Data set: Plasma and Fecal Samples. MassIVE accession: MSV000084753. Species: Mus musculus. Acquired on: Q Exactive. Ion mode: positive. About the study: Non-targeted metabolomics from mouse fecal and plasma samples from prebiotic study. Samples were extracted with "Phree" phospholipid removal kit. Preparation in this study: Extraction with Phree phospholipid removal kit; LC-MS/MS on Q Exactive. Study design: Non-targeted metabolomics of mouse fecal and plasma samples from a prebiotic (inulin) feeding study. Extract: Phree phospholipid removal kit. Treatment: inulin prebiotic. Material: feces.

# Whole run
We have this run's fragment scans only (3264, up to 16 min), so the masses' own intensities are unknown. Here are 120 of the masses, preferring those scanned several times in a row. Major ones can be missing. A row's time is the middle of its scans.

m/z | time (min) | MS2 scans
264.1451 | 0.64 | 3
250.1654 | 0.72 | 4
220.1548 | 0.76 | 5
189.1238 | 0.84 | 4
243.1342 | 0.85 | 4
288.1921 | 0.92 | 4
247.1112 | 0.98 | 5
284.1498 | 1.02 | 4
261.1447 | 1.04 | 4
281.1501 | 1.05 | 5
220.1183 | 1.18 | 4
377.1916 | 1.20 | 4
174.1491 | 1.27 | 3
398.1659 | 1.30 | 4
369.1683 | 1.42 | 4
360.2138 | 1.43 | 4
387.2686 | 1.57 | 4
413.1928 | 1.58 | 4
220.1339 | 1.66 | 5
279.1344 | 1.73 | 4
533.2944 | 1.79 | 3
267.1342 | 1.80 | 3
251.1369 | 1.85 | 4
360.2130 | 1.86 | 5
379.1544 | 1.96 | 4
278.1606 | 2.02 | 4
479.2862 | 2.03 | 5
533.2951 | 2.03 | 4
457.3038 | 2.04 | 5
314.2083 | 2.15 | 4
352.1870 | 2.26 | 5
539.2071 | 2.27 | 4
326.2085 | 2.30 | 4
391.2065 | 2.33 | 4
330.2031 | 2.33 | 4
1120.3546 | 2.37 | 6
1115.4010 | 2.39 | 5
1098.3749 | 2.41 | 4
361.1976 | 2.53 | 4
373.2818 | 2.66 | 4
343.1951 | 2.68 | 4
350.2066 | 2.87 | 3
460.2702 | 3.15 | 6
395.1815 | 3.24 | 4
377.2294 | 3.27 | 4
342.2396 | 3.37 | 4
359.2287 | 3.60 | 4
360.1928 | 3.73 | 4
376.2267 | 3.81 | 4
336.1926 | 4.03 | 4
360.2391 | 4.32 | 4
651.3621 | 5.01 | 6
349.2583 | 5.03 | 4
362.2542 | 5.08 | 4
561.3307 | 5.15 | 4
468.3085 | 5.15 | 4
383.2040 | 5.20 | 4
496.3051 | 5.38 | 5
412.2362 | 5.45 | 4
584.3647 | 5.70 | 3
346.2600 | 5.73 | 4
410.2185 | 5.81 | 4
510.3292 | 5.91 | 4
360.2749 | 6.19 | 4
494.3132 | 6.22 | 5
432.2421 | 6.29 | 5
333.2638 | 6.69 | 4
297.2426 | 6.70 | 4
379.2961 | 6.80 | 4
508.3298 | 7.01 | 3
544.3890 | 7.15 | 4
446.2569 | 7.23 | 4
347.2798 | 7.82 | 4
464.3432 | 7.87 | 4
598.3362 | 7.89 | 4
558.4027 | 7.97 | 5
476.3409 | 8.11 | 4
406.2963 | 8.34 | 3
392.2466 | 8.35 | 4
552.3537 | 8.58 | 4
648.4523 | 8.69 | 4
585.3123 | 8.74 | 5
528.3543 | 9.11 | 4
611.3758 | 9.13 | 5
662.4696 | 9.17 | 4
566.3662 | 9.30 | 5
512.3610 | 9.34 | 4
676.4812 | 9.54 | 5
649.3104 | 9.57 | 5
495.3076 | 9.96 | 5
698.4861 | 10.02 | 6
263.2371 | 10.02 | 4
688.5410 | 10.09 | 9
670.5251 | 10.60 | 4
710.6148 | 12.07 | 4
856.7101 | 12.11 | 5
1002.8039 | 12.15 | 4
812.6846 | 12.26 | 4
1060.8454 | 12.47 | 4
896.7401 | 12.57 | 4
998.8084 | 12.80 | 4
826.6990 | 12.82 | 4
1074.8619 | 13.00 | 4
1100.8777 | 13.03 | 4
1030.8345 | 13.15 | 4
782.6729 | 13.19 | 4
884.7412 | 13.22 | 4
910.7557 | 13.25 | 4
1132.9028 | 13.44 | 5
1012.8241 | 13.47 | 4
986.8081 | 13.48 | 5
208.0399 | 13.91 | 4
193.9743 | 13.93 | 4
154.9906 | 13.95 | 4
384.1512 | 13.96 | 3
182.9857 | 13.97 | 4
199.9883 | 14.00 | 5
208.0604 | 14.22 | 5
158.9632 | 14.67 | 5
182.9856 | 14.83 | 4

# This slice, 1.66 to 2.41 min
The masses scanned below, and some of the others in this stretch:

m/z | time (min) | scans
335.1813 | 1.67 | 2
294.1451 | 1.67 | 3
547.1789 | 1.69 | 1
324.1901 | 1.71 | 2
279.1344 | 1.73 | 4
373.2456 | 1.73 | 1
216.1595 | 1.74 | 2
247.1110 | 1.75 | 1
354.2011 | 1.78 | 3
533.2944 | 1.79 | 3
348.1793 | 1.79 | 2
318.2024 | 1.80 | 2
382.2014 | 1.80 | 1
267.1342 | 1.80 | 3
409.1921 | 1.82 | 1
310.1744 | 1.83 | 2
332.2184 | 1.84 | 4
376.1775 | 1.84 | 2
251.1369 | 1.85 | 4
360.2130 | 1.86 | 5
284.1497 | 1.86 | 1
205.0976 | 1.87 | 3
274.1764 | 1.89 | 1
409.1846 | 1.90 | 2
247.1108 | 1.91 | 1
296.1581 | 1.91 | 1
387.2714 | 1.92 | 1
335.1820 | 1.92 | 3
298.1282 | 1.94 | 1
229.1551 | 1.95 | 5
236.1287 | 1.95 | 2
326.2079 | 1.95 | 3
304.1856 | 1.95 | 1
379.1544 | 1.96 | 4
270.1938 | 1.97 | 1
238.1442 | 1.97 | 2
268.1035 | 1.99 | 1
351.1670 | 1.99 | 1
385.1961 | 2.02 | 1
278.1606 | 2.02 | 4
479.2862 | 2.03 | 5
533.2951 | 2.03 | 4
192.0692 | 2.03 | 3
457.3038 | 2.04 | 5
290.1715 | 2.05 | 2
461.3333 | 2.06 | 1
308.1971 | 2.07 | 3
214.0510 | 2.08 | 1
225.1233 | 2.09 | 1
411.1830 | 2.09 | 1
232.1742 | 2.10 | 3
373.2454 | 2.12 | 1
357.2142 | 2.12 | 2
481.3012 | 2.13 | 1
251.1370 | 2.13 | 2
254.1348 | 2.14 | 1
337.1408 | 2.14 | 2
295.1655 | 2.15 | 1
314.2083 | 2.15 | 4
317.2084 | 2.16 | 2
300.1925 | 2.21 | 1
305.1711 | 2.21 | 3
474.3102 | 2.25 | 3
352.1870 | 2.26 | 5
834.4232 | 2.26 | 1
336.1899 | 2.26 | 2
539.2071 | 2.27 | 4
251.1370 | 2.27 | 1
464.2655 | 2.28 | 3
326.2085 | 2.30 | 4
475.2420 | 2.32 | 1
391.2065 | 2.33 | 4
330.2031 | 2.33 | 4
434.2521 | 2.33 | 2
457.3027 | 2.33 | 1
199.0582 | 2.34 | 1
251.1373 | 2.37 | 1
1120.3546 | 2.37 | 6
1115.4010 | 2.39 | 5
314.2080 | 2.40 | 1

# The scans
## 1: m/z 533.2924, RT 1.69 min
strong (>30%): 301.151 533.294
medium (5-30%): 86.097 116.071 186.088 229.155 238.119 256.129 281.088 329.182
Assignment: Fragments with one fitting formula: 116.071 C5H10NO2+, 86.097 C5H12N+. Possible markers: 86.097 (leucine or isoleucine immonium).

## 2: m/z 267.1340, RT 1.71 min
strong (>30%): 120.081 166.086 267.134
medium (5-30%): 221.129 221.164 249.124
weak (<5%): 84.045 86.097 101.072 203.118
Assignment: Likely H-Thr-Phe-OH, CC(O)C(N)C(=O)NC(Cc1ccccc1)C(=O)O or a close isomer (C13H18N2O4, [M+H]+).
Fragment ions: m/z 267.134 precursor | m/z 249.124 C13H17N2O3+ (loss of H2O) | m/z 221.129 C12H17N2O2+ (loss of CH2O2) | m/z 166.086 C9H12NO2+ (loss of C4H7NO2) | m/z 120.081 C8H10N+ (loss of C5H9NO4) | m/z 101.072 C4H9N2O+ (loss of C9H10O3) | m/z 84.045 C4H6NO+ (loss of C9H13NO3)

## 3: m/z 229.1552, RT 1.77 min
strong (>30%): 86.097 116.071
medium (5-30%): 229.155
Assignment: Ion C11H21N2O3+, likely [M+H]+ of C11H20N2O3; structure open.
Ranked candidates for C11H20N2O3 [M+H]+: 0.29 H-Ile-Pro-OH, CCC(C)C(N)C(=O)N1CCCC1C(=O)O | 0.17 Leucylproline, CC(C)CC(N)C(=O)N1CCCC1C(=O)O | 0.54 none of these
Fragment ions: m/z 229.155 precursor | m/z 116.071 C5H10NO2+ (loss of C6H11NO) | m/z 86.097 C5H12N+ (loss of C6H9NO3)

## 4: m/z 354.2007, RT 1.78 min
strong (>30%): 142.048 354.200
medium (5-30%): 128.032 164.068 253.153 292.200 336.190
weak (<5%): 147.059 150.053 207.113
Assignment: Best ion formula, uncertain: C15H29N3NaO5+. This ion alone may not settle the call.
Fragment ions: m/z 354.200 precursor | m/z 336.190 C15H27N3NaO4+ (loss of H2O) | m/z 292.200 C14H27N3NaO2+ (loss of CH2O3) | m/z 253.153 C11H22N2NaO3+ (loss of C4H7NO2) | m/z 164.068 C7H11NNaO2+ (loss of C8H18N2O3) | m/z 150.053 C6H9NNaO2+ | m/z 142.048 C4H9NNaO3+ | m/z 128.032 C3H7NNaO3+

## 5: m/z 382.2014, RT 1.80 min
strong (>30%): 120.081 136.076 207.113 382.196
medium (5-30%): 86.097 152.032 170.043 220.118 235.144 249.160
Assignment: Fragments with one fitting formula: 120.081 C8H10N+, 86.097 C5H12N+. Possible markers: 120.081 (phenylalanine immonium), 86.097 (leucine or isoleucine immonium).

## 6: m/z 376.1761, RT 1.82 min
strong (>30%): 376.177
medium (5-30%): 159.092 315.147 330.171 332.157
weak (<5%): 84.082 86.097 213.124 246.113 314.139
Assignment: Best ion formula, uncertain: C20H26NO6+.
Fragment ions: m/z 376.177 precursor | m/z 330.171 C19H24NO4+ (loss of CH2O2) | m/z 315.147 C18H21NO4+• | m/z 314.139 C18H20NO4+ (loss of C2H6O2) | m/z 246.113 C14H16NO3+ (loss of C6H10O3) | m/z 86.097 C5H12N+ | m/z 84.082 C5H10N+

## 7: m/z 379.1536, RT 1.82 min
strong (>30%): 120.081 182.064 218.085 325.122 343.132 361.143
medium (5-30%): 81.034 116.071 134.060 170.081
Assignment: Mass differences fit H2O to 361.143, 2 H2O to 343.132, 3 H2O to 325.122. Ranked ion formulas (unconfirmed): C15H27N2O7S+, score 0.60. If right, neutral C15H26N2O7S, [M+H]+. If C15H27N2O7S+: assigned product ions: 361.143 C15H25N2O6S+, 343.132 C15H23N2O5S+, 325.122 C15H21N2O4S+, 218.085 C9H16NO3S+, 182.064 C9H12NOS+, 170.081 C8H12NO3+, 134.060 C8H8NO+, 120.081 C8H10N+, 116.071 C5H10NO2+, 81.034 C5H5O+.

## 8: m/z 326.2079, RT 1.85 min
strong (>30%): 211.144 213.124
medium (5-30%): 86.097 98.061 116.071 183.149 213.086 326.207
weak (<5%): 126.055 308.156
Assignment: Ion C16H28N3O4+, likely [M+H]+ of C16H27N3O4; structure open.
Ranked candidates for C16H27N3O4 [M+H]+: 0.47 Ile-Pro-Pro, CCC(C)C(N)C(=O)N1CCCC1C(=O)N1CCCC1C(=O)O | 0.32 Leu-Pro-Pro, CC(C)CC(N)C(=O)N1CCCC1C(=O)N1CCCC1C(=O)O | 0.21 none of these
Fragment ions: m/z 326.207 precursor | m/z 213.124 C10H17N2O3+ (loss of C6H11NO) | m/z 213.086 C9H13N2O4+ (loss of C7H15N) | m/z 211.144 C11H19N2O2+ (loss of C5H9NO2) | m/z 183.149 C10H19N2O+ (loss of C6H9NO3) | m/z 116.071 C5H10NO2+ | m/z 98.061 C5H8NO+ | m/z 86.097 C5H12N+

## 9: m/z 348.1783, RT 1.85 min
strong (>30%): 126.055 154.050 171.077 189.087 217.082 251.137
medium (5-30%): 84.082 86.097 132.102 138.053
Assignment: Ion C14H26N3O7+, likely [M+H]+ of C14H25N3O7; structure open.
Ranked candidates for C14H25N3O7 [M+H]+: 0.24 Ser-Glu-Leu, CC(C)CC(NC(=O)C(CCC(=O)O)NC(=O)C(N)CO)C(=O)O | 0.07 Ser-Glu-Ile, CCC(C)C(NC(=O)C(CCC(=O)O)NC(=O)C(N)CO)C(=O)O | 0.69 none of these
Fragment ions: m/z 217.082 C8H13N2O5+ (loss of C6H13NO2) | m/z 189.087 C7H13N2O4+ (loss of C7H13NO3) | m/z 171.077 C7H11N2O3+ (loss of C7H15NO4) | m/z 154.050 C7H8NO3+ (loss of C7H18N2O4) | m/z 132.102 C6H14NO2+ | m/z 126.055 C6H8NO2+ | m/z 86.097 C5H12N+ | m/z 84.082 C5H10N+

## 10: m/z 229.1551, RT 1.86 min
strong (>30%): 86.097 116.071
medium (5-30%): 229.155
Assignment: [M+H]+ of C11H20N2O3; a weak lead is H-Ile-Pro-OH, CCC(C)C(N)C(=O)N1CCCC1C(=O)O or something close to it. Likely class: Carboxylic acids and derivatives.
Ranked candidates for C11H20N2O3 [M+H]+: 0.43 H-Ile-Pro-OH, CCC(C)C(N)C(=O)N1CCCC1C(=O)O | 0.24 Leucylproline, CC(C)CC(N)C(=O)N1CCCC1C(=O)O | 0.33 none of these
Fragment ions: m/z 229.155 precursor | m/z 116.071 C5H10NO2+ (loss of C6H11NO) | m/z 86.097 C5H12N+ (loss of C6H9NO3)

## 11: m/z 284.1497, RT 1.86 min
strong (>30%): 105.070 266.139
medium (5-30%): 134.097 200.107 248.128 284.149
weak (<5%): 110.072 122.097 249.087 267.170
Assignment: Level 3: related to the [M+H]+ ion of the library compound, OCC(O)C(O)C(O)C(CO)NCCc1ccccc1, with -H2 (-2.0157 Da). Likely C14H21NO5, observed as [M+H]+. Likely change: two fewer hydrogens (one more ring or double bond). Treat the relationship as a lead only.
Fragment ions: m/z 284.149 precursor | m/z 266.139 C14H20NO4+ (loss of H2O) | m/z 248.128 C14H18NO3+ (loss of 2 H2O) | m/z 134.097 C9H12N+ (loss of C5H10O5) | m/z 122.097 C8H12N+ (loss of C6H10O5) | m/z 105.070 C8H9+ (loss of C6H13NO5)

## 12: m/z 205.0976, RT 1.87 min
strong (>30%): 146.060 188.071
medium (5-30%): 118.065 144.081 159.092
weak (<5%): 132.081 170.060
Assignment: [M+H]+, C11H12N2O2, NC(Cc1c[nH]c2ccccc12)C(=O)O, Tryptophan [level 2] The spectrum does not separate it from O=C(O)CNCc1c[nH]c2ccccc12. Belongs to Organoheterocyclic compounds / Indoles and derivatives.
Fragment ions: m/z 188.071 C11H10NO2+ (loss of NH3) | m/z 170.060 C11H8NO+ (loss of H2O + NH3) | m/z 159.092 C10H11N2+ (loss of CH2O2) | m/z 146.060 C9H8NO+ (loss of C2H5NO) | m/z 144.081 C10H10N+ (loss of CH3NO2) | m/z 132.081 C9H10N+ (loss of C2H3NO2) | m/z 118.065 C8H8N+ (loss of C3H5NO2)

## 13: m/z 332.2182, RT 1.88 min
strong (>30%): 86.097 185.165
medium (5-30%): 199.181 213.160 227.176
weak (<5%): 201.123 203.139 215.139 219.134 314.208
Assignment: Ion C15H30N3O5+, likely [M+H]+ of C15H29N3O5; structure open.
Ranked candidates for C15H29N3O5 [M+H]+: 0.09 Ile-Ile-Ser, CCC(C)C(N)C(=O)NC(C(=O)NC(CO)C(=O)O)C(C)CC | 0.08 Ile-Leu-Ser, CCC(C)C(N)C(=O)NC(CC(C)C)C(=O)NC(CO)C(=O)O | 0.07 Leu-Ile-Ser, CCC(C)C(NC(=O)C(N)CC(C)C)C(=O)NC(CO)C(=O)O | 0.05 Leu-Leu-Ser, CC(C)CC(N)C(=O)NC(CC(C)C)C(=O)NC(CO)C(=O)O | 0.71 none of these
Fragment ions: m/z 227.176 C12H23N2O2+ (loss of C3H7NO3) | m/z 219.134 C9H19N2O4+ (loss of C6H11NO) | m/z 213.160 C11H21N2O2+ (loss of C4H9NO3) | m/z 199.181 C11H23N2O+ (loss of C4H7NO4) | m/z 185.165 C10H21N2O+ (loss of C5H9NO4) | m/z 86.097 C5H12N+

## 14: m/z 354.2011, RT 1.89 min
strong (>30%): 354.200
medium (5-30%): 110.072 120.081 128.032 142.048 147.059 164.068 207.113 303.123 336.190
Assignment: Ion C15H29N3NaO5+, likely [M+Na]+ of C15H29N3O5; structure open. Likely class: Polypeptides. This ion alone may not settle the call.
Fragment ions: m/z 354.200 precursor | m/z 336.190 C15H27N3NaO4+ (loss of H2O) | m/z 164.068 C7H11NNaO2+ (loss of C8H18N2O3) | m/z 142.048 C4H9NNaO3+ | m/z 128.032 C3H7NNaO3+ | m/z 120.081 C8H10N+ | m/z 110.072 C5H8N3+

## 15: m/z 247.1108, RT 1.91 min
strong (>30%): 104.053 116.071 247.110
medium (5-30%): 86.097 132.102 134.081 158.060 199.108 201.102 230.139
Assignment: Likely Methionylproline, CSCCC(N)C(=O)N1CCCC1C(=O)O or a close isomer (C10H18N2O3S, [M+H]+). Likely class: Carboxylic acids and derivatives.
Fragment ions: m/z 247.110 precursor | m/z 199.108 C9H15N2O3+ (loss of CH4S) | m/z 134.081 C5H12NO3+ (loss of C5H7NS) | m/z 132.102 C6H14NO2+ (loss of C4H5NOS) | m/z 116.071 C5H10NO2+ (loss of C5H9NOS) | m/z 104.053 C4H10NS+ (loss of C6H9NO3) | m/z 86.097 C5H12N+ (loss of C5H7NO3S)

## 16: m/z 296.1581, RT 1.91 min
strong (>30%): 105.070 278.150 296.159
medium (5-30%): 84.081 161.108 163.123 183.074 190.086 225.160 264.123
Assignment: Ion C12H23N3NaO4+, likely [M+Na]+ of C12H23N3O4; structure open. This ion alone may not settle the call.
Fragment ions: m/z 296.159 precursor | m/z 225.160 C12H21N2O2+ (loss of H2NNaO2) | m/z 190.086 C11H12NO2+ | m/z 183.074 C6H12N2NaO3+ (loss of C6H11NO) | m/z 163.123 C10H15N2+ | m/z 161.108 C10H13N2+ | m/z 105.070 C8H9+ | m/z 84.081 C5H10N+

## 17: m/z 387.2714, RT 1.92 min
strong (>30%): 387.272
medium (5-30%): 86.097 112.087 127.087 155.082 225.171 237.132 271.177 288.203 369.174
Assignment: Best ion formula, uncertain: C17H35N6O4+.
Fragment ions: m/z 387.272 precursor | m/z 288.203 C12H26N5O3+ (loss of C5H9NO) | m/z 271.177 C12H23N4O3+ (loss of C5H12N2O) | m/z 237.132 C6H17N6O4+ (loss of C11H18) | m/z 225.171 C11H21N4O+ (loss of C6H14N2O3) | m/z 155.082 C7H11N2O2+ | m/z 127.087 C6H11N2O+ | m/z 112.087 C5H10N3+ | m/z 86.097 C5H12N+

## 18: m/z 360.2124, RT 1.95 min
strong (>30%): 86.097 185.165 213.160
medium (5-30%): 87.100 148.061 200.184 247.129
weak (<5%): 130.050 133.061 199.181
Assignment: Ion C16H30N3O6+, likely [M+H]+ of C16H29N3O6; structure open.
Ranked candidates for C16H29N3O6 [M+H]+: 0.18 Leu-Val-Glu, CC(C)CC(N)C(=O)NC(C(=O)NC(CCC(=O)O)C(=O)O)C(C)C | 0.09 Ile-Val-Glu, CCC(C)C(N)C(=O)NC(C(=O)NC(CCC(=O)O)C(=O)O)C(C)C | 0.04 Val-Leu-Glu, CC(C)CC(NC(=O)C(N)C(C)C)C(=O)NC(CCC(=O)O)C(=O)O | 0.69 none of these
Fragment ions: m/z 247.129 C10H19N2O5+ (loss of C6H11NO) | m/z 213.160 C11H21N2O2+ (loss of C5H9NO4) | m/z 185.165 C10H21N2O+ (loss of C6H9NO5) | m/z 148.061 C5H10NO4+ | m/z 130.050 C5H8NO3+ | m/z 86.097 C5H12N+

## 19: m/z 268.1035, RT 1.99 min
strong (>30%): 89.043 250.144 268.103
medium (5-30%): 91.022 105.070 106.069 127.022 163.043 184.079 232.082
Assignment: Best ion formula, uncertain: C10H14N5O4+. The call may need more than this one scan. Some main peaks are unassigned, so the spectrum may be mixed.

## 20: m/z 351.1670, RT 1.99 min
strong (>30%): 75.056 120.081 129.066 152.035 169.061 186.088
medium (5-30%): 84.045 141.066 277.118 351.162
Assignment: Likely Gly-Gln-Phe, NCC(=O)NC(CCC(N)=O)C(=O)NC(Cc1ccccc1)C(=O)O or a close isomer (C16H22N4O5, [M+H]+). Likely class: Carboxylic acids and derivatives.
Fragment ions: m/z 277.118 C14H17N2O4+ (loss of C2H6N2O) | m/z 186.088 C7H12N3O3+ (loss of C9H11NO2) | m/z 169.061 C7H9N2O3+ (loss of C9H14N2O2) | m/z 152.035 C7H6NO3+ (loss of C9H17N3O2) | m/z 141.066 C6H9N2O2+ | m/z 129.066 C5H9N2O2+ | m/z 120.081 C8H10N+ | m/z 84.045 C4H6NO+ | m/z 75.056 C2H7N2O+

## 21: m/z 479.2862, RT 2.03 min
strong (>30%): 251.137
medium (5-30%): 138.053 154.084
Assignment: The ion is C22H40N4NaO6+.
Fragment ions: m/z 154.084 C6H13NNaO2+ | m/z 138.053 C5H9NNaO2+

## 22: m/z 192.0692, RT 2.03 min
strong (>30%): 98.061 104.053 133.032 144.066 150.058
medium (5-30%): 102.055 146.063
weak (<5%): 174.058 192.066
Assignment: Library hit: N-acetyl-dl-methionine; C7H13NO3S; [M+H]+; CSCCC(NC(C)=O)C(=O)O. Alternative with the same formula: CCCC(=O)NC(CS)C(=O)O. Compound class: Organic acids and derivatives > Carboxylic acids and derivatives.
Fragment ions: m/z 174.058 C7H12NO2S+ (loss of H2O) | m/z 150.058 C5H12NO2S+ (loss of C2H2O) | m/z 146.063 C6H12NOS+ (loss of CH2O2) | m/z 144.066 C6H10NO3+ (loss of CH4S) | m/z 133.032 C5H9O2S+ (loss of C2H5NO) | m/z 104.053 C4H10NS+ (loss of C3H4O3) | m/z 102.055 C4H8NO2+ (loss of C3H6OS) | m/z 98.061 C5H8NO+ (loss of C2H6O2S)

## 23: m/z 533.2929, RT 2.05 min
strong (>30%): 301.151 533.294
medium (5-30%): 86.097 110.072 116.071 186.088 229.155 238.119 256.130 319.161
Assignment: Fragments with one fitting formula: 116.071 C5H10NO2+, 86.097 C5H12N+. Possible markers: 86.097 (leucine or isoleucine immonium).

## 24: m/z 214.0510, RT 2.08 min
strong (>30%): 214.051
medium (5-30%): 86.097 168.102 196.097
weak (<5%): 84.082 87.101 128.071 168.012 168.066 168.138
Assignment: Appears at about the same time as scan 22, and together they fit one molecule, C7H13NO3S, as [M+H]+ there and [M+Na]+ here. So this ion is probably C7H13NNaO3S+.

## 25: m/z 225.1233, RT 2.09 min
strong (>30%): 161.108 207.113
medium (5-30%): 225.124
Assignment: Ion C11H17N2O3+, likely [M+H]+ of C11H16N2O3; structure open. A better scan would help confirm this.
Fragment ions: m/z 225.124 precursor | m/z 207.113 C11H15N2O2+ (loss of H2O) | m/z 161.108 C10H13N2+ (loss of CH2O2 + H2O)

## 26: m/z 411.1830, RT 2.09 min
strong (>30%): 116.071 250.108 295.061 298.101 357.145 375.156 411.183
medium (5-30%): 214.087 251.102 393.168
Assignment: Fragments with one fitting formula: 116.071 C5H10NO2+.

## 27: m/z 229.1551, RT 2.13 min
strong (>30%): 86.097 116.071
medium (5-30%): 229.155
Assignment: Ion C11H21N2O3+, likely [M+H]+ of C11H20N2O3; structure open. Likely class: Carboxylic acids and derivatives.
Ranked candidates for C11H20N2O3 [M+H]+: 0.29 H-Ile-Pro-OH, CCC(C)C(N)C(=O)N1CCCC1C(=O)O | 0.17 Leucylproline, CC(C)CC(N)C(=O)N1CCCC1C(=O)O | 0.54 none of these
Fragment ions: m/z 229.155 precursor | m/z 116.071 C5H10NO2+ (loss of C6H11NO) | m/z 86.097 C5H12N+ (loss of C6H9NO3)

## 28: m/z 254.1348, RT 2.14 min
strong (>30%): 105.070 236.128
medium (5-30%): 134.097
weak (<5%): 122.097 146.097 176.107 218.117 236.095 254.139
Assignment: Unassigned.

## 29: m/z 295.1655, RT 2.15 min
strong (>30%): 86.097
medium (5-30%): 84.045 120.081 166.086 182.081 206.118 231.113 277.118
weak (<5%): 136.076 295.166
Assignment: [M+H]+ of C15H22N2O4; a weak lead is H-Leu-Tyr-OH, CC(C)CC(N)C(=O)NC(Cc1ccc(O)cc1)C(=O)O or something close to it. Likely class: Carboxylic acids and derivatives.
Fragment ions: m/z 295.166 precursor | m/z 231.113 C13H15N2O2+ | m/z 206.118 C12H16NO2+ (loss of C3H7NO2) | m/z 182.081 C9H12NO3+ (loss of C6H11NO) | m/z 166.086 C9H12NO2+ (loss of C6H11NO2) | m/z 136.076 C8H10NO+ (loss of C7H13NO3) | m/z 120.081 C8H10N+ (loss of C7H13NO4) | m/z 86.097 C5H12N+ | m/z 84.045 C4H6NO+

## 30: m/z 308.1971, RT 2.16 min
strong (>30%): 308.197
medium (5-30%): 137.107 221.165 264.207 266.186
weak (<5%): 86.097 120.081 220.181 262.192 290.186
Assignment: Ion C16H26N3O3+, likely [M+H]+ of C16H25N3O3; structure open. A better scan would help confirm this.
Ranked candidates for C16H25N3O3 [M+H]+: 0.13 CC(=O)NC(CCCCNCCCc1cccnc1)C(=O)O (in silico) | 0.03 CC(=O)NC(CCCCN=c1cc(C)n(C)c(C)c1)C(=O)O (in silico) | 0.84 none of these
Fragment ions: m/z 308.197 precursor | m/z 290.186 C16H24N3O2+ (loss of H2O) | m/z 266.186 C14H24N3O2+ (loss of C2H2O) | m/z 264.207 C15H26N3O+ (loss of CO2) | m/z 262.192 C15H24N3O+ (loss of CH2O2) | m/z 221.165 C13H21N2O+ (loss of C3H5NO2) | m/z 220.181 C13H22N3+ (loss of C3H4O3) | m/z 137.107 C8H13N2+ (loss of C8H13NO3) | m/z 120.081 C8H10N+ (loss of C8H16N2O3) | m/z 86.097 C5H12N+

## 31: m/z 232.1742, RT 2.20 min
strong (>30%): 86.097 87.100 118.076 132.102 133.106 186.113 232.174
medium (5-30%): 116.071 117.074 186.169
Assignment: Ion C11H23N2O3+, likely [M+H]+ of C11H22N2O3; structure open. Likely class: Carboxylic acids and derivatives. The selected precursor is its M+1 isotope peak.

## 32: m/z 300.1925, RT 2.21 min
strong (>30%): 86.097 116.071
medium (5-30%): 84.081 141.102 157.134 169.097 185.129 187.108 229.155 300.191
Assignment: [M+H]+ of C14H25N3O4; a weak lead is Ala-Pro-Ile, CCC(C)C(NC(=O)C1CCCN1C(=O)C(C)N)C(=O)O or something close to it.
Ranked candidates for C14H25N3O4 [M+H]+: 0.29 Ala-Pro-Ile, CCC(C)C(NC(=O)C1CCCN1C(=O)C(C)N)C(=O)O | 0.09 Ala-Ile-Pro, CCC(C)C(NC(=O)C(C)N)C(=O)N1CCCC1C(=O)O | 0.06 Ala-Pro-Leu, CC(C)CC(NC(=O)C1CCCN1C(=O)C(C)N)C(=O)O | 0.04 Ala-Leu-Pro, CC(C)CC(NC(=O)C(C)N)C(=O)N1CCCC1C(=O)O | 0.52 none of these
Fragment ions: m/z 300.191 precursor | m/z 229.155 C11H21N2O3+ (loss of C3H5NO) | m/z 187.108 C8H15N2O3+ (loss of C6H11NO) | m/z 185.129 C9H17N2O2+ (loss of C5H9NO2) | m/z 169.097 C8H13N2O2+ (loss of C6H13NO2) | m/z 157.134 C8H17N2O+ (loss of C6H9NO3) | m/z 141.102 C7H13N2O+ (loss of C7H13NO3) | m/z 116.071 C5H10NO2+ (loss of C9H16N2O2) | m/z 86.097 C5H12N+ | m/z 84.081 C5H10N+

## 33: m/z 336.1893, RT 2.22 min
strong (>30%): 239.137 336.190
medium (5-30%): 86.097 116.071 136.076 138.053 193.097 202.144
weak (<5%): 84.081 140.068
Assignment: Best ion formula, uncertain: C15H27N3NaO4+.
Fragment ions: m/z 336.190 precursor | m/z 239.137 C10H20N2NaO3+ (loss of C5H7NO) | m/z 202.144 C10H20NO3+ (loss of C5H7N2NaO) | m/z 193.097 C10H13N2O2+ | m/z 140.068 C5H11NNaO2+ (loss of C10H16N2O2) | m/z 138.053 C5H9NNaO2+ (loss of C10H18N2O2) | m/z 136.076 C8H10NO+ | m/z 116.071 C5H10NO2+ | m/z 86.097 C5H12N+ | m/z 84.081 C5H10N+

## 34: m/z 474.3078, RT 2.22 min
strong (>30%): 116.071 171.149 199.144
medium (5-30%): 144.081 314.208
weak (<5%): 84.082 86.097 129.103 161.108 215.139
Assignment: Fragments with one fitting formula: 144.081 C10H10N+, 116.071 C5H10NO2+.

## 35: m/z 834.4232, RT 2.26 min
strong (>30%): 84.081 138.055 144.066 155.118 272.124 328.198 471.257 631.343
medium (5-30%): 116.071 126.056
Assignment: Mass differences fit C8H13NO5 to 631.343. Fragments with one fitting formula: 144.066 C6H10NO3+, 126.056 C6H8NO2+, 116.071 C5H10NO2+, 84.081 C5H10N+. Possible markers: 84.081 (lysine or pipecolate immonium).

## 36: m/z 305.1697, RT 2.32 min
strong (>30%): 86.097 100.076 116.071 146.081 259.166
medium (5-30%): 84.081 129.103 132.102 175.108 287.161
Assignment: Ion C13H25N2O6+, likely [M+H]+ of C13H24N2O6; structure open. Likely class: Carboxylic acids and derivatives.
Ranked candidates for C13H24N2O6 [M+H]+: 0.05 CCC(C)C(NC(=O)C(NC(C)C(=O)O)C(C)O)C(=O)O (in silico) | 0.05 CCC(C)C(NC(=O)C(C)NC(C(=O)O)C(C)O)C(=O)O (in silico) | 0.90 none of these
Fragment ions: m/z 287.161 C13H23N2O5+ (loss of H2O) | m/z 259.166 C12H23N2O4+ (loss of CH2O2) | m/z 175.108 C7H15N2O3+ (loss of C6H10O3) | m/z 146.081 C6H12NO3+ (loss of C7H13NO3) | m/z 132.102 C6H14NO2+ (loss of C7H11NO4) | m/z 129.103 C6H13N2O+ (loss of C7H12O5) | m/z 116.071 C5H10NO2+ (loss of C8H15NO4) | m/z 100.076 C5H10NO+ | m/z 86.097 C5H12N+ | m/z 84.081 C5H10N+

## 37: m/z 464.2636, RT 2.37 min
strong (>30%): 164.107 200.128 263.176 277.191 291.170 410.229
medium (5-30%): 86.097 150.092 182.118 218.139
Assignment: Fragments with one fitting formula: 86.097 C5H12N+. Possible markers: 86.097 (leucine or isoleucine immonium).

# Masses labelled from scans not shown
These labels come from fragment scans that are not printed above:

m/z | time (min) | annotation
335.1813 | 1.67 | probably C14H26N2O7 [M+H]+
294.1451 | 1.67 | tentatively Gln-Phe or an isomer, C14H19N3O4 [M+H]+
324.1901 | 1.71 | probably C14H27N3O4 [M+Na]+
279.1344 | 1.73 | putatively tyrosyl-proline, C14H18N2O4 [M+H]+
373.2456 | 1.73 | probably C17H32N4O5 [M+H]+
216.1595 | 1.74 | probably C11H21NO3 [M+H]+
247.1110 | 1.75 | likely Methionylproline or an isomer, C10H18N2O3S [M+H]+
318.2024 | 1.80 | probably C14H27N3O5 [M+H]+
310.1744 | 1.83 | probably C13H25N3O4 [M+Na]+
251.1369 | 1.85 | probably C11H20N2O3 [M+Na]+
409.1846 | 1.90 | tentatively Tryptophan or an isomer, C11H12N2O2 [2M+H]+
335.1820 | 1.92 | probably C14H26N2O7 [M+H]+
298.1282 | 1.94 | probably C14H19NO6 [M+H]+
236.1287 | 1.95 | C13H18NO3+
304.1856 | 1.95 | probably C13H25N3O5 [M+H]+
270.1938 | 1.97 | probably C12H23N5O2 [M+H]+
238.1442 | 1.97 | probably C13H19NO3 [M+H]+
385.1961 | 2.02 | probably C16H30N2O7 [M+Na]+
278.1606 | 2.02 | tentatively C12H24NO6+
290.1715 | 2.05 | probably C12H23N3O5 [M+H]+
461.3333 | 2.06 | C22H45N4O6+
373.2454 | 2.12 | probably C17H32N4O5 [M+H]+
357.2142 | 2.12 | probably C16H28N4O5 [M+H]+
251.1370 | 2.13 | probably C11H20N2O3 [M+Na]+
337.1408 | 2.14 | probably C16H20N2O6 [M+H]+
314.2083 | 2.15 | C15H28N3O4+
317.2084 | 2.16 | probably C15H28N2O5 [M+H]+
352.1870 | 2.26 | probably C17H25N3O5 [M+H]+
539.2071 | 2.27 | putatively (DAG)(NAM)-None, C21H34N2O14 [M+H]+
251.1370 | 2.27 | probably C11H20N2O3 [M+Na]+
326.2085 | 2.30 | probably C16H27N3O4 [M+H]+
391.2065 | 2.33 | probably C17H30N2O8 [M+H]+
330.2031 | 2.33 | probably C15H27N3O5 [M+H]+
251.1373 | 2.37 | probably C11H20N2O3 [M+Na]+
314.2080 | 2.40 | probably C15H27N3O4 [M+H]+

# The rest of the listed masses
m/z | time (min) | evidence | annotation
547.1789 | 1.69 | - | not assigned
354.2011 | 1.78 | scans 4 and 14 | probably C15H29N3O5 [M+Na]+
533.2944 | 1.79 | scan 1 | not assigned
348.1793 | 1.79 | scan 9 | probably C14H25N3O7 [M+H]+
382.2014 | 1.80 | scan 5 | not assigned
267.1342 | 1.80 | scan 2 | likely H-Thr-Phe-OH or an isomer, C13H18N2O4 [M+H]+
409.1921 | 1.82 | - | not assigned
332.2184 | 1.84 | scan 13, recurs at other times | probably C15H29N3O5 [M+H]+ (perhaps background, or a peak's tail)
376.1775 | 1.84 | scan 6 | tentatively C20H26NO6+
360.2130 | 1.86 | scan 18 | probably C16H29N3O6 [M+H]+
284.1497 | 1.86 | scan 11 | probably C14H21NO5 [M+H]+
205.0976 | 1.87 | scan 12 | putatively Tryptophan or an isomer, C11H12N2O2 [M+H]+
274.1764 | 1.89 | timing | probably [M+H]+ of the molecule that gives 296.1581 (C12H23N3O4)
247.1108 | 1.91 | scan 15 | likely Methionylproline or an isomer, C10H18N2O3S [M+H]+
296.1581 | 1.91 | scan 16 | probably C12H23N3O4 [M+Na]+
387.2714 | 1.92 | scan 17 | tentatively C17H35N6O4+
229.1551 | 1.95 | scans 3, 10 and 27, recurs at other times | tentatively H-Ile-Pro-OH or an isomer, C11H20N2O3 [M+H]+ (perhaps background, or a peak's tail)
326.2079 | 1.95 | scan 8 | probably C16H27N3O4 [M+H]+
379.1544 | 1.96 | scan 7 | not assigned
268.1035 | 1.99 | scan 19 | tentatively C10H14N5O4+ (the spectrum may be mixed)
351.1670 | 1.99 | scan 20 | likely Gly-Gln-Phe or an isomer, C16H22N4O5 [M+H]+
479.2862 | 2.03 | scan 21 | C22H40N4NaO6+
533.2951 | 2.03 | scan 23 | not assigned
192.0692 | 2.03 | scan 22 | putatively N-acetyl-dl-methionine or an isomer, C7H13NO3S [M+H]+
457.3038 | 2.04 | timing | probably [2M+H]+ of the molecule that gives 251.1370 (C11H20N2O3)
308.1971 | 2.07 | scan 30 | probably C16H25N3O3 [M+H]+
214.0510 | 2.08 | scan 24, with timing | probably [M+Na]+ of the molecule that gives 192.0692 (putatively N-acetyl-dl-methionine or an isomer)
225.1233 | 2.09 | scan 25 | probably C11H16N2O3 [M+H]+
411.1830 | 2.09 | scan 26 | not assigned
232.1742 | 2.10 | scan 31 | perhaps an isotope peak of C11H23N2O3+
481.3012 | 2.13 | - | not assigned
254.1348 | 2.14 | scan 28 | not assigned
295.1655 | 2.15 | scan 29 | tentatively H-Leu-Tyr-OH or an isomer, C15H22N2O4 [M+H]+
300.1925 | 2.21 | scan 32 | tentatively Ala-Pro-Ile or an isomer, C14H25N3O4 [M+H]+
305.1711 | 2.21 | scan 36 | probably C13H24N2O6 [M+H]+
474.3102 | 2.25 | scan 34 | not assigned
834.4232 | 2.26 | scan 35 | not assigned
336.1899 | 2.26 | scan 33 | tentatively C15H27N3NaO4+
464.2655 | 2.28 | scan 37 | not assigned
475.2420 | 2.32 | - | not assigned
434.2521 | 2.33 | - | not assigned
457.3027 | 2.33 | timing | probably [2M+H]+ of the molecule that gives 251.1370 (C11H20N2O3)
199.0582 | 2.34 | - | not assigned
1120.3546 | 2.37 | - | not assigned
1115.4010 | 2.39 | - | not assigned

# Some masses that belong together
- At 1.91 min, 2 masses probably come from one molecule, C12H23N3O4: 296.1581 [M+Na]+ and 274.1764 [M+H]+.
- At 2.03 min, 2 masses probably come from one molecule, putatively N-acetyl-dl-methionine or an isomer (C7H13NO3S): 192.0692 [M+H]+ and 214.0510 [M+Na]+.
- At 2.13 min, 2 masses probably come from one molecule, C11H20N2O3: 251.1370 [M+Na]+ and 457.3038 [2M+H]+.
- At 2.27 min, 2 masses probably come from one molecule, C11H20N2O3: 251.1370 [M+Na]+ and 457.3027 [2M+H]+.